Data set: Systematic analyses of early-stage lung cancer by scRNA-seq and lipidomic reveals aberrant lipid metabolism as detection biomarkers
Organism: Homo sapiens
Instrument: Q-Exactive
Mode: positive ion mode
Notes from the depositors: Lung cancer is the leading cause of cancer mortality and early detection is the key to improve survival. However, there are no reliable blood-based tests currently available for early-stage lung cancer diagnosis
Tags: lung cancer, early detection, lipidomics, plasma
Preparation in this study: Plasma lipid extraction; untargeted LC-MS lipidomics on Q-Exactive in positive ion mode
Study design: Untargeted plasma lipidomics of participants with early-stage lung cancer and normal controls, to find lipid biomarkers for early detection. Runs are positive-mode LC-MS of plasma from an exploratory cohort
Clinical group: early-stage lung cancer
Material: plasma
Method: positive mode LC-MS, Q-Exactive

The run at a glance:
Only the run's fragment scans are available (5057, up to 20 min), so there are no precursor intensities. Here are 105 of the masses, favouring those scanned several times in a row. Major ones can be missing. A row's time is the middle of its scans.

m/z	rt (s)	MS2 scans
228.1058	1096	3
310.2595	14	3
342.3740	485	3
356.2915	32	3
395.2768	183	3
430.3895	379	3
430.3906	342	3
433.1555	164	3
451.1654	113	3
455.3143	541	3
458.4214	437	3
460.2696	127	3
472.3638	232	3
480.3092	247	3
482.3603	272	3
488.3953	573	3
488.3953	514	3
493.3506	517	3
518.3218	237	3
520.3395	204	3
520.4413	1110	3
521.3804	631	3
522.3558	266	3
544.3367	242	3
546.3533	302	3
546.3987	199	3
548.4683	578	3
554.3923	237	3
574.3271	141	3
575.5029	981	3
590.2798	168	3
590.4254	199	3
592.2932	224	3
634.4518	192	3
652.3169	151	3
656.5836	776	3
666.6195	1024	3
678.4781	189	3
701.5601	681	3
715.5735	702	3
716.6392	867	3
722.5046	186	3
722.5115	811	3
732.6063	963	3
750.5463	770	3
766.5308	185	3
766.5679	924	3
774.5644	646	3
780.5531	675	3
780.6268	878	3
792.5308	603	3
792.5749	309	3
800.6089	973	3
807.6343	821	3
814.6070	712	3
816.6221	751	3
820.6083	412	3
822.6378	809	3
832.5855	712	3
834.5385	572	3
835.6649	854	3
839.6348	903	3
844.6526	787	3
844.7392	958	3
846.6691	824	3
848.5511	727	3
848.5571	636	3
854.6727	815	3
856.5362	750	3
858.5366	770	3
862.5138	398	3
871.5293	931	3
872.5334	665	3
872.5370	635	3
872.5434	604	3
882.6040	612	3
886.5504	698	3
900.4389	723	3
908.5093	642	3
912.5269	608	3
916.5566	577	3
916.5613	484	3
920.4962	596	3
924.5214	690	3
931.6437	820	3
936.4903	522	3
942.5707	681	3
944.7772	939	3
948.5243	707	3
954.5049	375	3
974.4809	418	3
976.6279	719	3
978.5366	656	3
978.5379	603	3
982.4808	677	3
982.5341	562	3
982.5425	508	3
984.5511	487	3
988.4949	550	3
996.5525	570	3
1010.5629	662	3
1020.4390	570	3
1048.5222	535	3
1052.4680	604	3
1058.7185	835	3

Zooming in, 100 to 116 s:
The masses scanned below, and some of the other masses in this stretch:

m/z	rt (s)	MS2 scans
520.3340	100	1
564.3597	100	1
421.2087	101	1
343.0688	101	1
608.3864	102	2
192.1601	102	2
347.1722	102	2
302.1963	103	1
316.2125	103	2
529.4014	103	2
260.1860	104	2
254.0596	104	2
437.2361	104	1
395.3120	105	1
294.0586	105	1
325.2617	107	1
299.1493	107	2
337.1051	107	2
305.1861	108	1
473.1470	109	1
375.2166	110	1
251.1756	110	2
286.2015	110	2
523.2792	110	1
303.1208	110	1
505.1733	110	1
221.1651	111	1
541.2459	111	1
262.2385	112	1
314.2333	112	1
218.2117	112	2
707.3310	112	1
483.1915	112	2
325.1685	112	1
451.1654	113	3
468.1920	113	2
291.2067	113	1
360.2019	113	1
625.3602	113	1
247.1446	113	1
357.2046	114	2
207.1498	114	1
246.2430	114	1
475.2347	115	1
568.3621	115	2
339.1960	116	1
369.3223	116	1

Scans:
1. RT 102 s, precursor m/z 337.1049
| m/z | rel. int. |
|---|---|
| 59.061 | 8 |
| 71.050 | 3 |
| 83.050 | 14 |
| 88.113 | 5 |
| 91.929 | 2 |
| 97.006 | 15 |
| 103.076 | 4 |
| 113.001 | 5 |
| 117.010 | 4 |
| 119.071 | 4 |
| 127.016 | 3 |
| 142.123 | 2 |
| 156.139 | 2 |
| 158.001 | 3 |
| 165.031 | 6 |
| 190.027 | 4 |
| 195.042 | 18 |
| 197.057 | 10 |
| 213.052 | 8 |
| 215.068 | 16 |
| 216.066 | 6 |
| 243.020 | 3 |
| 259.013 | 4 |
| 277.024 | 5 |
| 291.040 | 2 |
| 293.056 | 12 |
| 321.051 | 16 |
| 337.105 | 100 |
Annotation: The ion is C15H22KO6+. This ion alone may not settle the call.

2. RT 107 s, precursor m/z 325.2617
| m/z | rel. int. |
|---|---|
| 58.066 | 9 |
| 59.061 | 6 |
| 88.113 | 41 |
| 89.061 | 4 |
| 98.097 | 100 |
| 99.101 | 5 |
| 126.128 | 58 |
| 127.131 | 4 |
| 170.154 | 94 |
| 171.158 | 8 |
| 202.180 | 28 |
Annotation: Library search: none. Formula: undetermined. By mass alone: 126.128 C8H16N+, 98.097 C6H12N+, 88.113 C5H14N+, 59.061 C2H7N2+, 58.066 C3H8N+.

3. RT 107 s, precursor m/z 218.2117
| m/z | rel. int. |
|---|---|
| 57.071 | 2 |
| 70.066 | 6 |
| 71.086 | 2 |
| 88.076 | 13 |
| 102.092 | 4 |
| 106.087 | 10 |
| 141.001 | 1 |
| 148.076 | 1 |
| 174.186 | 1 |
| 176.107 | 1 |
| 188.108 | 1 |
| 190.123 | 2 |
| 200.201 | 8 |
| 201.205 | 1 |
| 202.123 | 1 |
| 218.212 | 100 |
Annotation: [M+H]+ of C12H27NO2; best candidate, uncertain: 2-[2-hydroxyethyl(octyl)amino]ethanol, CCCCCCCCN(CCO)CCO. (p = 0.59). Class: Organonitrogen compounds.
Fragment ions:
  57.071 = C4H9+
  70.066 = C4H8N+
  71.086 = C5H11+
  88.076 = C4H10NO+
  102.092 = C5H12NO+
  106.087 = C4H12NO2+
  174.186 = C10H24NO+ loss of C2H4O
  200.201 = C12H26NO+ loss of H2O
  218.212 = precursor
Candidates, with the chance of each:
  2-[2-hydroxyethyl(octyl)amino]ethanol, CCCCCCCCN(CCO)CCO as [M+H]+: 0.59
  Dodecanoic acid, CCCCCCCCCCCC(=O)O as [M+NH4]+: 0.07
  something else: 0.34

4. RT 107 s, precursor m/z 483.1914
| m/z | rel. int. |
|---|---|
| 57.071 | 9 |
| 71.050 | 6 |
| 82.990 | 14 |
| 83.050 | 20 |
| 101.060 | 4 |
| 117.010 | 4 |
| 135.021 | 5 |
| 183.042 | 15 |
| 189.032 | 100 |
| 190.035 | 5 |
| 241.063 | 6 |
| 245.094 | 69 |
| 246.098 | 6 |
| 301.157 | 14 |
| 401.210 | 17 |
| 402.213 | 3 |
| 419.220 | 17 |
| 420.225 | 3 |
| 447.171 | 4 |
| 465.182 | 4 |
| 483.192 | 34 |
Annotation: Likely metal adduct ion. (p = 0.58)

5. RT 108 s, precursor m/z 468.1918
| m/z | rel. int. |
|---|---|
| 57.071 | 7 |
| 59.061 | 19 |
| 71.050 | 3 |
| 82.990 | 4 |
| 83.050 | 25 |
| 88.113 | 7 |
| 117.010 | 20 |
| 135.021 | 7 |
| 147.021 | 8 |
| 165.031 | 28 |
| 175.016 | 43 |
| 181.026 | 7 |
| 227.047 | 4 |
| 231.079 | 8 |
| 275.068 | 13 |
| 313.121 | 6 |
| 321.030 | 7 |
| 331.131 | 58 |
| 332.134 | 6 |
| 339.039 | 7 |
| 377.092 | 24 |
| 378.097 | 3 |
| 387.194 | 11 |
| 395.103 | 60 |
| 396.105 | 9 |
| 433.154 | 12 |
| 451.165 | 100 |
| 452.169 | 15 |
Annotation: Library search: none. Formula candidates: C23H27ClN7O2+ 0.10. By mass alone: 88.113 C5H14N+, 83.050 C5H7O+, 59.061 C2H7N2+, 57.071 C4H9+.

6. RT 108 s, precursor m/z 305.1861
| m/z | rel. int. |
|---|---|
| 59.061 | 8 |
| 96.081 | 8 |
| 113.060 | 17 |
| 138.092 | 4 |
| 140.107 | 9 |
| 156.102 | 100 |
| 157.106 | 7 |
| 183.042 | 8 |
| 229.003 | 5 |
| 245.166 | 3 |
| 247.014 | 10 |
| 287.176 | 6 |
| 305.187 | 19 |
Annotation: C17H25N2O3+; most likely C17H24N2O3 as [M+H]+. No structure assigned. (p = 0.76).
Fragment ions:
  59.061 = C2H7N2+
  96.081 = C6H10N+
  113.060 = C6H9O2+
  140.107 = C8H14NO+
  156.102 = C8H14NO2+
  287.176 = C17H23N2O2+ loss of H2O
  305.187 = precursor
Candidates for C17H24N2O3 [M+H]+, with the chance of each:
  N-Methylnorcarfentanil, CCC(=O)N(c1ccccc1)C1(C(=O)OC)CCN(C)CC1: 0.18
  something else: 0.82

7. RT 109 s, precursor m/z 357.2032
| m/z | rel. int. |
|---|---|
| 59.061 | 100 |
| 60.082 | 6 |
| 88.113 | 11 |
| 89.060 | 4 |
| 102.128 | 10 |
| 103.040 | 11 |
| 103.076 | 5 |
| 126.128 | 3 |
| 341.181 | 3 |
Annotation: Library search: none. Formula candidates: C17H29N2O6+ 0.12. By mass alone: 103.040 C4H7O3+, 102.128 C6H16N+, 88.113 C5H14N+, 60.082 C3H10N+, 59.061 C2H7N2+.

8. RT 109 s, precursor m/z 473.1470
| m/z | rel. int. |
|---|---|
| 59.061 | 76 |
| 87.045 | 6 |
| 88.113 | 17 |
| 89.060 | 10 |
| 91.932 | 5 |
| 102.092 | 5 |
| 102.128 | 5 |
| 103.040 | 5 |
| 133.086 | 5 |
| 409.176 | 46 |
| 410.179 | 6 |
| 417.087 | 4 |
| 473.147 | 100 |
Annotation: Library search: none. Formula: undetermined. By mass alone: 103.040 C4H7O3+, 102.128 C6H16N+, 89.060 C4H9O2+, 88.113 C5H14N+, 87.045 C4H7O2+, 59.061 C2H7N2+.

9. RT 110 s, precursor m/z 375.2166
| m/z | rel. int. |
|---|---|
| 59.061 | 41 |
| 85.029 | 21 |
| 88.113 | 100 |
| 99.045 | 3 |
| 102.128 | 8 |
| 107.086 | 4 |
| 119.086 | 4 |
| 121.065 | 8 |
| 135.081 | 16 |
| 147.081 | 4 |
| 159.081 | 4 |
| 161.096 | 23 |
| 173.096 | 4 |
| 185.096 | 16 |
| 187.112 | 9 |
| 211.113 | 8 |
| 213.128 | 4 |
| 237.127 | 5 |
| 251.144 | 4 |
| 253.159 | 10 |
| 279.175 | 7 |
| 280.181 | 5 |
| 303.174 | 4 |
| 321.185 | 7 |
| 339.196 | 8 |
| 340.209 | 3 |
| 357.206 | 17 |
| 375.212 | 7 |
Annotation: The ion is C22H31O5+. Much of the strong signal is not assigned to this ion.

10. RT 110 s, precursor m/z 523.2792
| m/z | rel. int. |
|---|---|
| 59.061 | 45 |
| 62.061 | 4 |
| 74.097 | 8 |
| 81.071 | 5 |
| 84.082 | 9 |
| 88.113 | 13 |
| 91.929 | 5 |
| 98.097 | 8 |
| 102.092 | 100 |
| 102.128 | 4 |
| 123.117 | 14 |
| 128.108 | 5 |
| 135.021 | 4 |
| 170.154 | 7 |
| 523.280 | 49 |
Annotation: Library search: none. Formula: undetermined. By mass alone: 123.117 C9H15+, 98.097 C6H12N+, 88.113 C5H14N+, 84.082 C5H10N+, 81.071 C6H9+, 74.097 C4H12N+, 59.061 C2H7N2+.

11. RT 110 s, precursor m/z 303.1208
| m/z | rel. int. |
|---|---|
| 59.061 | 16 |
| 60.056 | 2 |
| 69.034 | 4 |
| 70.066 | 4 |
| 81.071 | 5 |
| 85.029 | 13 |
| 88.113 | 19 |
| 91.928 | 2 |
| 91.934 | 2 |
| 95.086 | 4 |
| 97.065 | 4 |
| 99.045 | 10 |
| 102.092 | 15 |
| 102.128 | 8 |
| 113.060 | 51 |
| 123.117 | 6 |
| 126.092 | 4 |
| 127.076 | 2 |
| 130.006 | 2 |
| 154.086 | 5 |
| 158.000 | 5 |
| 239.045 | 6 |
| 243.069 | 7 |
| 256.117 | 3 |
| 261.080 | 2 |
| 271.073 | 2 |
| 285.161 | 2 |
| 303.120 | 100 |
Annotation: Ion formula probably C15H20NaO5+. This ion alone may not settle the call. (p = 0.85).
Fragment ions:
  69.034 = C4H5O+
  81.071 = C6H9+
  85.029 = C4H5O2+
  95.086 = C7H11+
  97.065 = C6H9O+
  99.045 = C5H7O2+
  113.060 = C6H9O2+
  123.117 = C9H15+
  303.120 = precursor

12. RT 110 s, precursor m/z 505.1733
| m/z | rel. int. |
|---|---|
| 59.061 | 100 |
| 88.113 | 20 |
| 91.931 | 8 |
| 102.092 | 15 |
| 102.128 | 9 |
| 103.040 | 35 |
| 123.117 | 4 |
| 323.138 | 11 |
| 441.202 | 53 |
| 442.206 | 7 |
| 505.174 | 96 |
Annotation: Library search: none. Formula: undetermined. By mass alone: 103.040 C4H7O3+, 102.128 C6H16N+, 88.113 C5H14N+, 59.061 C2H7N2+.

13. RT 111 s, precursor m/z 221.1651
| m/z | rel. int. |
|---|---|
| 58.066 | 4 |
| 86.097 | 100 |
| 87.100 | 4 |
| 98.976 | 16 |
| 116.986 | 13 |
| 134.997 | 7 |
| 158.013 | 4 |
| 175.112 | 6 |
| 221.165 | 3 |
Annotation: [M+H]+ of C13H20N2O, probably prilocaine, CCCNC(C)C(=O)Nc1ccccc1C. (p = 0.84).
Fragment ions:
  86.097 = C5H12N+ (*C(C)NCCC)
  175.112 = C12H15O+ loss of CH6N2
  221.165 = precursor
Candidates for C13H20N2O [M+H]+, with the chance of each:
  prilocaine, CCCNC(C)C(=O)Nc1ccccc1C: 0.84
  2-(diethylamino)-N-(2-methylphenyl)acetamide, CCN(CC)CC(=O)Nc1ccccc1C: 0.05
  something else: 0.11

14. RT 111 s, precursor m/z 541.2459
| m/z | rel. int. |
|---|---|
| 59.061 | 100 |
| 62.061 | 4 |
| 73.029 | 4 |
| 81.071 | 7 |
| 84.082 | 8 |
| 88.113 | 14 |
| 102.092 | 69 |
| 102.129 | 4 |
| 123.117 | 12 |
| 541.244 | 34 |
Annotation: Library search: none. Formula: undetermined. By mass alone: 123.117 C9H15+, 88.113 C5H14N+, 84.082 C5H10N+, 81.071 C6H9+, 59.061 C2H7N2+.

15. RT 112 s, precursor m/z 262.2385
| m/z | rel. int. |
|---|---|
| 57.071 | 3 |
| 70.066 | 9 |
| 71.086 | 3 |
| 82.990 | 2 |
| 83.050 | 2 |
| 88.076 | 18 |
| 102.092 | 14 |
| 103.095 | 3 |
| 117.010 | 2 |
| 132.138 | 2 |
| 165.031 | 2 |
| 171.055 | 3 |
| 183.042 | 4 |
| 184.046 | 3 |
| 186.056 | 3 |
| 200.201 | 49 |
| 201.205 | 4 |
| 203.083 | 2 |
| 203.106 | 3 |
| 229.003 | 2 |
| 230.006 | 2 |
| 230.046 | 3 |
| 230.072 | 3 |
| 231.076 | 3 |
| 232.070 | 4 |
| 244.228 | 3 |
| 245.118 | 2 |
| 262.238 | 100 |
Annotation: [M+H]+ of C14H31NO3; best candidate, uncertain: 2-[2-(2-hydroxyethoxy)ethyl-octylamino]ethanol, CCCCCCCCN(CCO)CCOCCO. (p = 0.66). Class: Organonitrogen compounds.
Fragment ions:
  57.071 = C4H9+
  70.066 = C4H8N+
  71.086 = C5H11+
  88.076 = C4H10NO+
  102.092 = C5H12NO+
  132.138 = C7H18NO+
  200.201 = C12H26NO+ loss of C2H6O2
  244.228 = C14H30NO2+ loss of H2O
  262.238 = precursor
Candidates for C14H31NO3 [M+H]+, with the chance of each:
  2-[2-(2-hydroxyethoxy)ethyl-octylamino]ethanol, CCCCCCCCN(CCO)CCOCCO: 0.66
  something else: 0.34

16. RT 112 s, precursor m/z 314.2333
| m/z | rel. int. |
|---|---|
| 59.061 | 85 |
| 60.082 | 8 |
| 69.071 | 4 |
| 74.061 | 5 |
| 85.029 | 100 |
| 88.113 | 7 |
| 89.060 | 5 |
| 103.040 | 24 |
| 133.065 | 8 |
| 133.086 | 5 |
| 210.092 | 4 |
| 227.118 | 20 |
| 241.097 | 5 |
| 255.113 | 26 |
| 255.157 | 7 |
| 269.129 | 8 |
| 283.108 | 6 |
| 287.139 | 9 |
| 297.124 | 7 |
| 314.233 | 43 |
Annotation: The ion is C17H32NO4+.

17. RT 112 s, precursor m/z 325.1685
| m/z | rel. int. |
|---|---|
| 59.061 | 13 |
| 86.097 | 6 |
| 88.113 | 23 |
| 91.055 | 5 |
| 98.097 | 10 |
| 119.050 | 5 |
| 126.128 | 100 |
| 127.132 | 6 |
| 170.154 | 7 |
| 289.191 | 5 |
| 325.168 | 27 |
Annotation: Ion formula probably C17H26ClN2O2+. (p = 0.61).
Fragment ions:
  59.061 = C2H7N2+
  86.097 = C5H12N+
  88.113 = C5H14N+
  91.055 = C7H7+
  98.097 = C6H12N+
  119.050 = C8H7O+
  126.128 = C8H16N+
  170.154 = C10H20NO+
  289.191 = C17H25N2O2+ loss of HCl
  325.168 = precursor
Candidates for C17H25ClN2O2 [M+H]+, with the chance of each:
  CCCN1CCCCC1C(=O)Nc1c(C)cc(Cl)c(O)c1C (in silico): 0.06
  CCC1CCCCN1CC(=O)Nc1cc(C)c(Cl)cc1OC: 0.05
  something else: 0.89

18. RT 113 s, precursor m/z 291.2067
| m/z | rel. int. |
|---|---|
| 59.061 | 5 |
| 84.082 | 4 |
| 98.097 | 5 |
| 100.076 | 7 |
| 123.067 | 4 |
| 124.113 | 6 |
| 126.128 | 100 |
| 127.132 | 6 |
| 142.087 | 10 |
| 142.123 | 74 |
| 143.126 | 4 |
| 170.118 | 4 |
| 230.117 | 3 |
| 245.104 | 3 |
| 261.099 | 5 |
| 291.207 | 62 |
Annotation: C17H27N2O2+; most likely C17H26N2O2 as [M+H]+. No structure assigned. (p = 0.93).
Fragment ions:
  59.061 = C2H7N2+
  84.082 = C5H10N+
  98.097 = C6H12N+
  100.076 = C5H10NO+
  124.113 = C8H14N+
  126.128 = C8H16N+
  142.087 = C7H12NO2+
  142.123 = C8H16NO+
  170.118 = C9H16NO2+
  291.207 = precursor

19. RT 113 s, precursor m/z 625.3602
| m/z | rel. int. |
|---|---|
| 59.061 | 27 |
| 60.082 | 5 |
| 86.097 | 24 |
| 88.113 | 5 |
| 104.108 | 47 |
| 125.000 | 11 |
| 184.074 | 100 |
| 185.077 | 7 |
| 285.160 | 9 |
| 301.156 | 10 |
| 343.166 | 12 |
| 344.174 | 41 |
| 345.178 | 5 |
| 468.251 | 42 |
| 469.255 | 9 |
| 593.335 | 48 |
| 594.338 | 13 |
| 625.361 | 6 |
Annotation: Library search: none. Formula: undetermined. Neutral losses: CH4O to 593.335. By mass alone: 104.108 C5H14NO+, 88.113 C5H14N+, 86.097 C5H12N+, 59.061 C2H7N2+.

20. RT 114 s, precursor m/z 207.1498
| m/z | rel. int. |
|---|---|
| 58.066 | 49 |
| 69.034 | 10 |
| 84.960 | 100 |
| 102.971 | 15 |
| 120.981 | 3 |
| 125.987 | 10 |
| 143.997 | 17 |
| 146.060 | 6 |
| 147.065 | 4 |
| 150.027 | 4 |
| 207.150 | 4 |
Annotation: C12H19N2O+; most likely C12H18N2O as [M+H]+. No structure assigned. Much of the strong signal is not assigned to this ion.

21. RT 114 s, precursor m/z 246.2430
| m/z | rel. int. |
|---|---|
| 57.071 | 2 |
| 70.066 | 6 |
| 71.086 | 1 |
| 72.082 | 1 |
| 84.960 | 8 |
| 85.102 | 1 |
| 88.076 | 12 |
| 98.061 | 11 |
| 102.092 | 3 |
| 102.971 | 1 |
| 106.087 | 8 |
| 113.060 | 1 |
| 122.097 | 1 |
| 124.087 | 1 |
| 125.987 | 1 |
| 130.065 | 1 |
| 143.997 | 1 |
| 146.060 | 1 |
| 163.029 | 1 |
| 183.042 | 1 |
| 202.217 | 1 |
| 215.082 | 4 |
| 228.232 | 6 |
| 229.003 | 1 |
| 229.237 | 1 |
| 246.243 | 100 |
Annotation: The ion is C14H32NO2+. (p = 0.99).
Fragment ions:
  57.071 = C4H9+
  71.086 = C5H11+
  85.102 = C6H13+
  202.217 = C12H28NO+ loss of C2H4O
  228.232 = C14H30NO+ loss of H2O
  246.243 = precursor

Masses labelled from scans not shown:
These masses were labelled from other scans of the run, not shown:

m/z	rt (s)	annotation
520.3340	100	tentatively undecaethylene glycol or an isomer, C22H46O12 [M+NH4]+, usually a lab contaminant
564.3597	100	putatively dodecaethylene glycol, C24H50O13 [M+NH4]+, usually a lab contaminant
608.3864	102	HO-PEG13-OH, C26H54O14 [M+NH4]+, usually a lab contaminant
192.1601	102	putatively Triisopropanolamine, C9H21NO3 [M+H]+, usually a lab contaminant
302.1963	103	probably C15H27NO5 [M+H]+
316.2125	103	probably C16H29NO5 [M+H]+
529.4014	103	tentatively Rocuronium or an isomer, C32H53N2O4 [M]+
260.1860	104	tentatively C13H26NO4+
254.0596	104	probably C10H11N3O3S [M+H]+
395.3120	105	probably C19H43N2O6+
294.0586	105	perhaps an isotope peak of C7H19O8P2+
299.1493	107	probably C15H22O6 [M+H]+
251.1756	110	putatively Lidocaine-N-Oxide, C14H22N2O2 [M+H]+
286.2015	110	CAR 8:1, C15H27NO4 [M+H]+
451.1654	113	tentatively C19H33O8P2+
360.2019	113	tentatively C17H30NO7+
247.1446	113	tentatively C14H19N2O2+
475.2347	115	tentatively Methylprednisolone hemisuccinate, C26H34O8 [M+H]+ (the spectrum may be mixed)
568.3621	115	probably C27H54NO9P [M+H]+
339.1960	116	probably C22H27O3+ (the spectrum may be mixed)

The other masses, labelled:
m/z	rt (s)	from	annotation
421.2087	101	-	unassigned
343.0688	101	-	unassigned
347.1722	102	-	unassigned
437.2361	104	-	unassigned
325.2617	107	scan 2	unassigned
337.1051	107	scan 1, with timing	probably [M+K]+ of the molecule that gives 299.1493 (C15H22O6)
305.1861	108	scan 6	probably C17H24N2O3 [M+H]+
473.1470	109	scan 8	unassigned
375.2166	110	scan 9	probably C22H31O5+ (the spectrum may be mixed)
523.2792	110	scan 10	unassigned
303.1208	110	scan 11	tentatively C15H20NaO5+
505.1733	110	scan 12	unassigned
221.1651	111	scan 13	likely prilocaine, C13H20N2O [M+H]+
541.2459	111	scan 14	unassigned
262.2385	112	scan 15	tentatively 2-[2-(2-hydroxyethoxy)ethyl-octylamino]ethanol, C14H31NO3 [M+H]+, usually a lab contaminant
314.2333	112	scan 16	probably C17H32NO4+
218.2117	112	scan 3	tentatively 2-[2-hydroxyethyl(octyl)amino]ethanol, C12H27NO2 [M+H]+, usually a lab contaminant
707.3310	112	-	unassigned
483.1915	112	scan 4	probably a metal adduct ion
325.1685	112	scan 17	tentatively C17H26ClN2O2+
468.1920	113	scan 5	unassigned
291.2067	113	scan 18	probably C17H26N2O2 [M+H]+
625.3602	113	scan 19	unassigned
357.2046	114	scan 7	unassigned
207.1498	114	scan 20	probably C12H18N2O [M+H]+ (the spectrum may be mixed)
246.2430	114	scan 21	C14H32NO2+
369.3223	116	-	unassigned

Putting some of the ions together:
- At 107 s, 2 masses probably come from one molecule, C15H22O6: 299.1493 [M+H]+ and 337.1051 [M+K]+.